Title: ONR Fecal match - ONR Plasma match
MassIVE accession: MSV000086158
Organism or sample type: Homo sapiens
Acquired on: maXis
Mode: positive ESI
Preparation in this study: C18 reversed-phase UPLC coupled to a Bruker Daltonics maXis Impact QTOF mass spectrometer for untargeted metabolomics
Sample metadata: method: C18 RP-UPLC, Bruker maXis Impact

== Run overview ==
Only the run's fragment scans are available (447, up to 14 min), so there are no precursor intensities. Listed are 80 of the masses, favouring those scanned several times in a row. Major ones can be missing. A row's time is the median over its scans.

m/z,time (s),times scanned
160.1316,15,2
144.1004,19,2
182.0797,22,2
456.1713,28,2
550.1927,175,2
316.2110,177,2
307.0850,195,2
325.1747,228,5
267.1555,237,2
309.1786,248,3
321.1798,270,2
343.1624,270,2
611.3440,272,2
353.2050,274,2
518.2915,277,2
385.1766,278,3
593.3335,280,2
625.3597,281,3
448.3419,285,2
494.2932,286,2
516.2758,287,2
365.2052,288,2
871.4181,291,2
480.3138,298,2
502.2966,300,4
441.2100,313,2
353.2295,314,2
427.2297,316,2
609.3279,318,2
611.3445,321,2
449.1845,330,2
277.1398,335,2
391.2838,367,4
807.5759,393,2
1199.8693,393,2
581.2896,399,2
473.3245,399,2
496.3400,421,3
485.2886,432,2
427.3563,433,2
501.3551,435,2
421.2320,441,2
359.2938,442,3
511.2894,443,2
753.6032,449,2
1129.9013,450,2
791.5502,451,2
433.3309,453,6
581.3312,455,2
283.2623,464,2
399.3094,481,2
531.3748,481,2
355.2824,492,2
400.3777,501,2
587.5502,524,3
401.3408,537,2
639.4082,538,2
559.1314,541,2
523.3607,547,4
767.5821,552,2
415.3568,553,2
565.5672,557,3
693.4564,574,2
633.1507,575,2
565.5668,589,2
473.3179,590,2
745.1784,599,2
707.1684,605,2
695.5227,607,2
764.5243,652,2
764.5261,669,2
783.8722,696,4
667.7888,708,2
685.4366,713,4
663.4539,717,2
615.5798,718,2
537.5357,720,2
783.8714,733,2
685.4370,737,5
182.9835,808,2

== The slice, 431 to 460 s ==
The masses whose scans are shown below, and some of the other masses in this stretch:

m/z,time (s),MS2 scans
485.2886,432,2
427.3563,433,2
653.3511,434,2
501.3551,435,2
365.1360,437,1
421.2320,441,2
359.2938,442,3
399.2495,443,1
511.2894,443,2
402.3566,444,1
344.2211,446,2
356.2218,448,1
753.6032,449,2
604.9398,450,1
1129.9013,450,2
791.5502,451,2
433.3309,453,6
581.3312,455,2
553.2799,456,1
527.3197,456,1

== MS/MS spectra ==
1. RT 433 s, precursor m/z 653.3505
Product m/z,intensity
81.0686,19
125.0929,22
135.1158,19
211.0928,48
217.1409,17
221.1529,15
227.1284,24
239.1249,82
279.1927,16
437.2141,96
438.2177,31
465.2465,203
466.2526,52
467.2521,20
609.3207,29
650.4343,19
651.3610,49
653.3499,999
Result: C32H54NaO12+; most likely C32H54O12 as [M+Na]+. No structure assigned. Another ion of the same compound would help confirm this.
Annotated peaks: 81.0686 C6H9+; 125.0929 C6H14NaO+; 135.1158 C10H15+; 211.0928 C9H16NaO4+; 217.1409 C11H21O4+; 221.1529 C14H21O2+; 465.2465 C25H37O8+; 653.3499 precursor

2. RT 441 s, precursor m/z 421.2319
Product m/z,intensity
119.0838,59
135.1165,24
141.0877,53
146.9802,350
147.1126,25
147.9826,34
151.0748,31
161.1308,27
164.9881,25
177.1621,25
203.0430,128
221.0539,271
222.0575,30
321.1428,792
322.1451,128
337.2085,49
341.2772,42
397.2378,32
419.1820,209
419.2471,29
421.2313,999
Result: C18H39NaO7P+; most likely C18H39O7P as [M+Na]+. No structure assigned. Class: Organic phosphoric acids and derivatives.
Annotated peaks: 119.0838 C9H11+; 141.0877 C6H14NaO2+; 146.9802 C2H5NaO4P+; 203.0430 C6H13NaO4P+; 321.1428 C12H27NaO6P+ loss of C6H12O; 337.2085 C16H34O5P+ loss of C2H5NaO2; 421.2313 precursor
Structure candidates for C18H39O7P [M+Na]+, most likely first: Tri(butoxyethyl)phosphate, CCCCOCCOP(=O)(OCCOCCCC)OCCOCCCC: 0.16; other: 0.84

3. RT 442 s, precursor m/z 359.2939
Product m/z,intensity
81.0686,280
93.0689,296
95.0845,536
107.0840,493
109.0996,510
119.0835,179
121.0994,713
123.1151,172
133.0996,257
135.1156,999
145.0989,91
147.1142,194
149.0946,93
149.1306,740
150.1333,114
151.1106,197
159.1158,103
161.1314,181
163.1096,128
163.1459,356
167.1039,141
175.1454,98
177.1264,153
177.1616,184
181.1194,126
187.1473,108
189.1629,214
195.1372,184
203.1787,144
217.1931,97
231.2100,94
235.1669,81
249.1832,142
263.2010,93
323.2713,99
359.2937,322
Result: Ion formula C24H39O2+; adduct and structure open.
Annotated peaks: 81.0686 C6H9+; 93.0689 C7H9+; 95.0845 C7H11+; 107.0840 C8H11+; 109.0996 C8H13+; 119.0835 C9H11+; 121.0994 C9H13+; 123.1151 C9H15+; 133.0996 C10H13+; 135.1156 C10H15+; 145.0989 C11H13+; 149.0946 C10H13O+; 149.1306 C11H17+; 151.1106 C10H15O+; 159.1158 C12H15+; 161.1314 C12H17+ loss of C12H22O2; 163.1096 C11H15O+ loss of C13H24O; 163.1459 C12H19+ loss of C12H20O2; 167.1039 C10H15O2+ loss of C14H24; 175.1454 C13H19+ loss of C11H20O2; 177.1264 C12H17O+ loss of C12H22O; 177.1616 C13H21+ loss of C11H18O2; 181.1194 C11H17O2+ loss of C13H22; 187.1473 C14H19+ loss of C10H20O2; 189.1629 C14H21+ loss of C10H18O2; 195.1372 C12H19O2+ loss of C12H20; 203.1787 C15H23+ loss of C9H16O2; 217.1931 C16H25+ loss of C8H14O2; 231.2100 C17H27+ loss of C7H12O2; 235.1669 C15H23O2+ loss of C9H16; 249.1832 C16H25O2+ loss of C8H14; 323.2713 C24H35+ loss of 2 H2O; 359.2937 precursor

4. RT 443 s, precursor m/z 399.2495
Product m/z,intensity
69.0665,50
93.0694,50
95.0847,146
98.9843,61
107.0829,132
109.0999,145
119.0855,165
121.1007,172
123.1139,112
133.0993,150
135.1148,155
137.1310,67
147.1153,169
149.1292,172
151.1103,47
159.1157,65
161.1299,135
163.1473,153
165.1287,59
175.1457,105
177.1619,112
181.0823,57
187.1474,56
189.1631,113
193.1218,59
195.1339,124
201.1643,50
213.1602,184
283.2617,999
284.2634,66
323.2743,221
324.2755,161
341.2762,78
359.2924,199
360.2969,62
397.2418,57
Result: Elutes with scan 2, and together they fit one molecule, C18H39O7P, as [M+Na]+ there and [M+H]+ here. So this ion is probably C18H40O7P+.

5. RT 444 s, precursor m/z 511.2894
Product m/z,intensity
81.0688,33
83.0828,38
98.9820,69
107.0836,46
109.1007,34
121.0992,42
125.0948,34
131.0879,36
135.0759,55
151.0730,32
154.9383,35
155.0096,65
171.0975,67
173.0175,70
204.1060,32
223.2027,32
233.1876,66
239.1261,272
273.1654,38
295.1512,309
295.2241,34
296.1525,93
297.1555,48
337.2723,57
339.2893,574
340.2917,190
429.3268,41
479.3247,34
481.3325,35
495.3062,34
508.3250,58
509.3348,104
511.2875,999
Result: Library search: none. Formula: undetermined. Low-mass fragments fit 109.1007 C8H13+, 81.0688 C6H9+.

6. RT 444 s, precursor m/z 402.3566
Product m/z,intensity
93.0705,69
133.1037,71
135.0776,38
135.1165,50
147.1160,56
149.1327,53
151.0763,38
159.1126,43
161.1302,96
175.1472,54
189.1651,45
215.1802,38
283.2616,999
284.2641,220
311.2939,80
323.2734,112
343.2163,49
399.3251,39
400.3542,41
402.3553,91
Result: Tentatively 2-hexadecanoyloxyethyl-bis(2-hydroxyethyl)-methylazanium, CCCCCCCCCCCCCCCC(=O)OCC[N+](C)(CCO)CCO or a related isomer (C23H48NO4, [M]+). A better scan would help confirm this.
Annotated peaks: 135.1165 C10H15+; 147.1160 C11H15+; 161.1302 C12H17+; 175.1472 C13H19+; 283.2616 C18H35O2+ loss of C5H13NO2; 311.2939 C20H39O2+ loss of C3H9NO2; 402.3553 precursor

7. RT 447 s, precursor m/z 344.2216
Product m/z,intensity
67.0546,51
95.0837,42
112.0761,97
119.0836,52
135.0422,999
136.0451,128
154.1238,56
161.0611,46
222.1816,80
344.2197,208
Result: Formula C21H29NO3, ion [M+H]+. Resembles Piperolein B (O=C(CCCCCCC=Cc1ccc2c(c1)OCO2)N1CCCCC1) but not peak for peak; possibly an isomer.
Annotated peaks: 135.0422 C8H7O2+; 222.1816 C14H24NO+ loss of C7H6O2; 344.2197 precursor

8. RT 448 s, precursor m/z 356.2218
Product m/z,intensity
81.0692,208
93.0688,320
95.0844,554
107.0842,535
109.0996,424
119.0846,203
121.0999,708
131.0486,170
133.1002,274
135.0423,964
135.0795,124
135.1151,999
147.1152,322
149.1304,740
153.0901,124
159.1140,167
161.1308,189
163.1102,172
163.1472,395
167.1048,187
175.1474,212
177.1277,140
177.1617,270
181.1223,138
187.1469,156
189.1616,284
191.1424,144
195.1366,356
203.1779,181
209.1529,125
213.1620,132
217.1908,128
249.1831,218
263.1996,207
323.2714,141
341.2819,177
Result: Ion formula probably C22H30NO3+.
Annotated peaks: 81.0692 C6H9+; 93.0688 C7H9+; 95.0844 C7H11+; 107.0842 C8H11+; 109.0996 C8H13+; 119.0846 C9H11+; 121.0999 C9H13+; 131.0486 C9H7O+; 133.1002 C10H13+; 135.0423 C8H7O2+; 135.0795 C9H11O+; 135.1151 C10H15+; 147.1152 C11H15+; 149.1304 C11H17+; 153.0901 C9H13O2+; 161.1308 C12H17+ loss of C10H13NO3; 163.1102 C11H15O+ loss of C11H15NO2; 163.1472 C12H19+ loss of C10H11NO3; 167.1048 C10H15O2+ loss of C12H15NO; 175.1474 C13H19+ loss of C9H11NO3; 177.1617 C13H21+ loss of C9H9NO3; 187.1469 C14H19+ loss of C8H11NO3; 189.1616 C14H21+ loss of C8H9NO3; 191.1424 C13H19O+ loss of C9H11NO2; 195.1366 C12H19O2+ loss of C10H11NO; 203.1779 C15H23+ loss of C7H7NO3; 209.1529 C13H21O2+ loss of C9H9NO; 213.1620 C16H21+ loss of C6H9NO3; 249.1831 C16H25O2+ loss of C6H5NO; 263.1996 C17H27O2+ loss of C5H3NO

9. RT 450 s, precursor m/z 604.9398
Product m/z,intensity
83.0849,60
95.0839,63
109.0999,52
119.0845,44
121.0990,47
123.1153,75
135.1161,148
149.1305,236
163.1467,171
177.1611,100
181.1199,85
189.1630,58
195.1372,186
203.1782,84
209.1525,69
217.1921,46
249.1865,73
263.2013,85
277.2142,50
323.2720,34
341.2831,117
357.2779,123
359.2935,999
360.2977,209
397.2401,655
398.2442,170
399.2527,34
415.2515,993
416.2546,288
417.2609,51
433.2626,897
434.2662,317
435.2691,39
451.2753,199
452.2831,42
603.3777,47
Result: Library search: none. Formula: undetermined. Low-mass fragments fit 163.1467 C12H19+, 135.1161 C10H15+, 109.0999 C8H13+, 83.0849 C6H11+.

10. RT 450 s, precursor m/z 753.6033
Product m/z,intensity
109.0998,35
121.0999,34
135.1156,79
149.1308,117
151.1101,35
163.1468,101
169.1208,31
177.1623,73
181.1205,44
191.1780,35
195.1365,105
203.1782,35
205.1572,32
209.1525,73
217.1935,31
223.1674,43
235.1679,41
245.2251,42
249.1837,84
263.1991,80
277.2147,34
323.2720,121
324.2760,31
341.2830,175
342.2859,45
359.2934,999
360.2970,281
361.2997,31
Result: Ion formula C48H81O6+; adduct and structure open.
Annotated peaks: 135.1156 C10H15+; 149.1308 C11H17+; 163.1468 C12H19+; 177.1623 C13H21+; 181.1205 C11H17O2+; 195.1365 C12H19O2+; 209.1525 C13H21O2+; 223.1674 C14H23O2+; 235.1679 C15H23O2+; 245.2251 C18H29+; 249.1837 C16H25O2+; 263.1991 C17H27O2+; 323.2720 C24H35+; 341.2830 C24H37O+; 359.2934 C24H39O2+

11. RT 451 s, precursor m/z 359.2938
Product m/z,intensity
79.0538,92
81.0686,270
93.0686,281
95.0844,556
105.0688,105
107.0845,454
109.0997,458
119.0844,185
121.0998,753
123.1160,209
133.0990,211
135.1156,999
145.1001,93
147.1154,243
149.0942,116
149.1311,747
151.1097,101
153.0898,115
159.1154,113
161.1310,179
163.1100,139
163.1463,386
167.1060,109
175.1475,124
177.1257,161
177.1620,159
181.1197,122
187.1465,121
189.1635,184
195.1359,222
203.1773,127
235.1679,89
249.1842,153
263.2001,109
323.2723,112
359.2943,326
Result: Ion formula C24H39O2+; adduct and structure open. Class: Steroids and steroid derivatives.
Annotated peaks: 79.0538 C6H7+; 81.0686 C6H9+; 93.0686 C7H9+; 95.0844 C7H11+; 105.0688 C8H9+; 107.0845 C8H11+; 109.0997 C8H13+; 119.0844 C9H11+; 121.0998 C9H13+; 123.1160 C9H15+; 133.0990 C10H13+; 135.1156 C10H15+; 145.1001 C11H13+; 147.1154 C11H15+; 149.0942 C10H13O+; 149.1311 C11H17+; 151.1097 C10H15O+; 153.0898 C9H13O2+; 159.1154 C12H15+; 161.1310 C12H17+ loss of C12H22O2; 163.1100 C11H15O+ loss of C13H24O; 163.1463 C12H19+ loss of C12H20O2; 167.1060 C10H15O2+ loss of C14H24; 175.1475 C13H19+ loss of C11H20O2; 177.1257 C12H17O+ loss of C12H22O; 177.1620 C13H21+ loss of C11H18O2; 181.1197 C11H17O2+ loss of C13H22; 187.1465 C14H19+ loss of C10H20O2; 189.1635 C14H21+ loss of C10H18O2; 195.1359 C12H19O2+ loss of C12H20; 203.1773 C15H23+ loss of C9H16O2; 235.1679 C15H23O2+ loss of C9H16; 249.1842 C16H25O2+ loss of C8H14; 263.2001 C17H27O2+ loss of C7H12; 323.2723 C24H35+ loss of 2 H2O; 359.2943 precursor

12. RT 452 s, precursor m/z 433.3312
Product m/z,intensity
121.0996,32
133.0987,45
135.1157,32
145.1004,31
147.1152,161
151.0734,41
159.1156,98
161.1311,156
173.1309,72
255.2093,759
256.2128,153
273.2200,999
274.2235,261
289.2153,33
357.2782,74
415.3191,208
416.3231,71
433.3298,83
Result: Ion formula C27H45O4+; adduct and structure open.
Annotated peaks: 133.0987 C10H13+; 147.1152 C11H15+; 151.0734 C9H11O2+; 159.1156 C12H15+; 161.1311 C12H17+; 173.1309 C13H17+; 255.2093 C19H27+ loss of C8H18O4; 273.2200 C19H29O+ loss of C8H16O3; 357.2782 C24H37O2+ loss of C3H8O2; 415.3191 C27H43O3+ loss of H2O; 433.3298 precursor

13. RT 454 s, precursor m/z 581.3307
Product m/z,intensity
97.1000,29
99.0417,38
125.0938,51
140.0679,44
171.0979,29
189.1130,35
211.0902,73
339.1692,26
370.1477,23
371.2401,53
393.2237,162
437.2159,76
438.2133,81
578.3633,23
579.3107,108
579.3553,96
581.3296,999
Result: Ion formula probably C29H50NaO10+. A better scan would help confirm this.

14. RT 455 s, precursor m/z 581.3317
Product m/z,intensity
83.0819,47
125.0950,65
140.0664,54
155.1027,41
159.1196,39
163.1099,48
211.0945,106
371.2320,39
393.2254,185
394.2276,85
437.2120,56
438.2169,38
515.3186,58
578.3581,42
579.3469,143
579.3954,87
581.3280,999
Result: Ion formula probably C29H50NaO10+.
Annotated peaks: 125.0950 C8H13O+; 155.1027 C7H16NaO2+; 163.1099 C11H15O+; 211.0945 C11H15O4+; 393.2254 C22H33O6+; 437.2120 C21H34NaO8+ loss of C8H16O2; 581.3280 precursor

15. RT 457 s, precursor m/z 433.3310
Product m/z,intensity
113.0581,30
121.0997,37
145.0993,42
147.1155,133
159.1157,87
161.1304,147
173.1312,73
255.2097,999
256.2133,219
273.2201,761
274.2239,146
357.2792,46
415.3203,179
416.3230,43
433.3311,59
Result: Ion formula C27H45O4+; adduct and structure open.
Annotated peaks: 145.0993 C11H13+; 147.1155 C11H15+; 159.1157 C12H15+; 161.1304 C12H17+; 173.1312 C13H17+; 255.2097 C19H27+ loss of C8H18O4; 273.2201 C19H29O+ loss of C8H16O3; 415.3203 C27H43O3+ loss of H2O; 433.3311 precursor

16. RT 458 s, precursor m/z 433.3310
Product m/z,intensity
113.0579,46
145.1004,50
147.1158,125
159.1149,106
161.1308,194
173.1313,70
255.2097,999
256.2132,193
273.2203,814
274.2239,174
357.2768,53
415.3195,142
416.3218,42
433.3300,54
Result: Tentatively Barbourgenin, CC1C2C(CC3C4CCC5CC(O)CCC5(C)C4CCC32C)OC12CCC(CO)CO2 or a related isomer (C27H44O4, [M+H]+).
Annotated peaks: 113.0579 C6H9O2+; 145.1004 C11H13+; 147.1158 C11H15+; 159.1149 C12H15+; 161.1308 C12H17+; 173.1313 C13H17+; 255.2097 C19H27+ loss of C8H18O4; 273.2203 C19H29O+ loss of C8H16O3; 357.2768 C24H37O2+ loss of C3H8O2; 415.3195 C27H43O3+ loss of H2O; 433.3300 precursor

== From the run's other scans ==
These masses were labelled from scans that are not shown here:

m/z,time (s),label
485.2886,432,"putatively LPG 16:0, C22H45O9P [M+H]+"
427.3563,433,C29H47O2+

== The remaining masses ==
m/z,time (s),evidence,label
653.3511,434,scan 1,probably C32H54O12 [M+Na]+
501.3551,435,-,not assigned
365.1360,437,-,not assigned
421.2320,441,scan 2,probably C18H39O7P [M+Na]+
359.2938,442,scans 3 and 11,C24H39O2+
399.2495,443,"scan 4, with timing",probably [M+H]+ of the molecule that gives 421.2320 (C18H39O7P)
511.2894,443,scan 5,not assigned
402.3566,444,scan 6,"tentatively 2-hexadecanoyloxyethyl-bis(2-hydroxyethyl)-methylazanium or an isomer, C23H48NO4 [M]+, usually a lab contaminant"
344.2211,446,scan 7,"tentatively Piperolein B or an isomer, C21H29NO3 [M+H]+"
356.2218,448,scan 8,tentatively C22H30NO3+
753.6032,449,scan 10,C48H81O6+
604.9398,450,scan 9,not assigned
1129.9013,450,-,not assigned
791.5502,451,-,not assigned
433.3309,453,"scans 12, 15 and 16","tentatively Barbourgenin or an isomer, C27H44O4 [M+H]+"
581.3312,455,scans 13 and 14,tentatively C29H50NaO10+
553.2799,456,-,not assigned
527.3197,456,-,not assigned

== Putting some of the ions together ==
- At 441 s, 2 masses probably come from one molecule, C18H39O7P: 421.2320 [M+Na]+ and 399.2495 [M+H]+.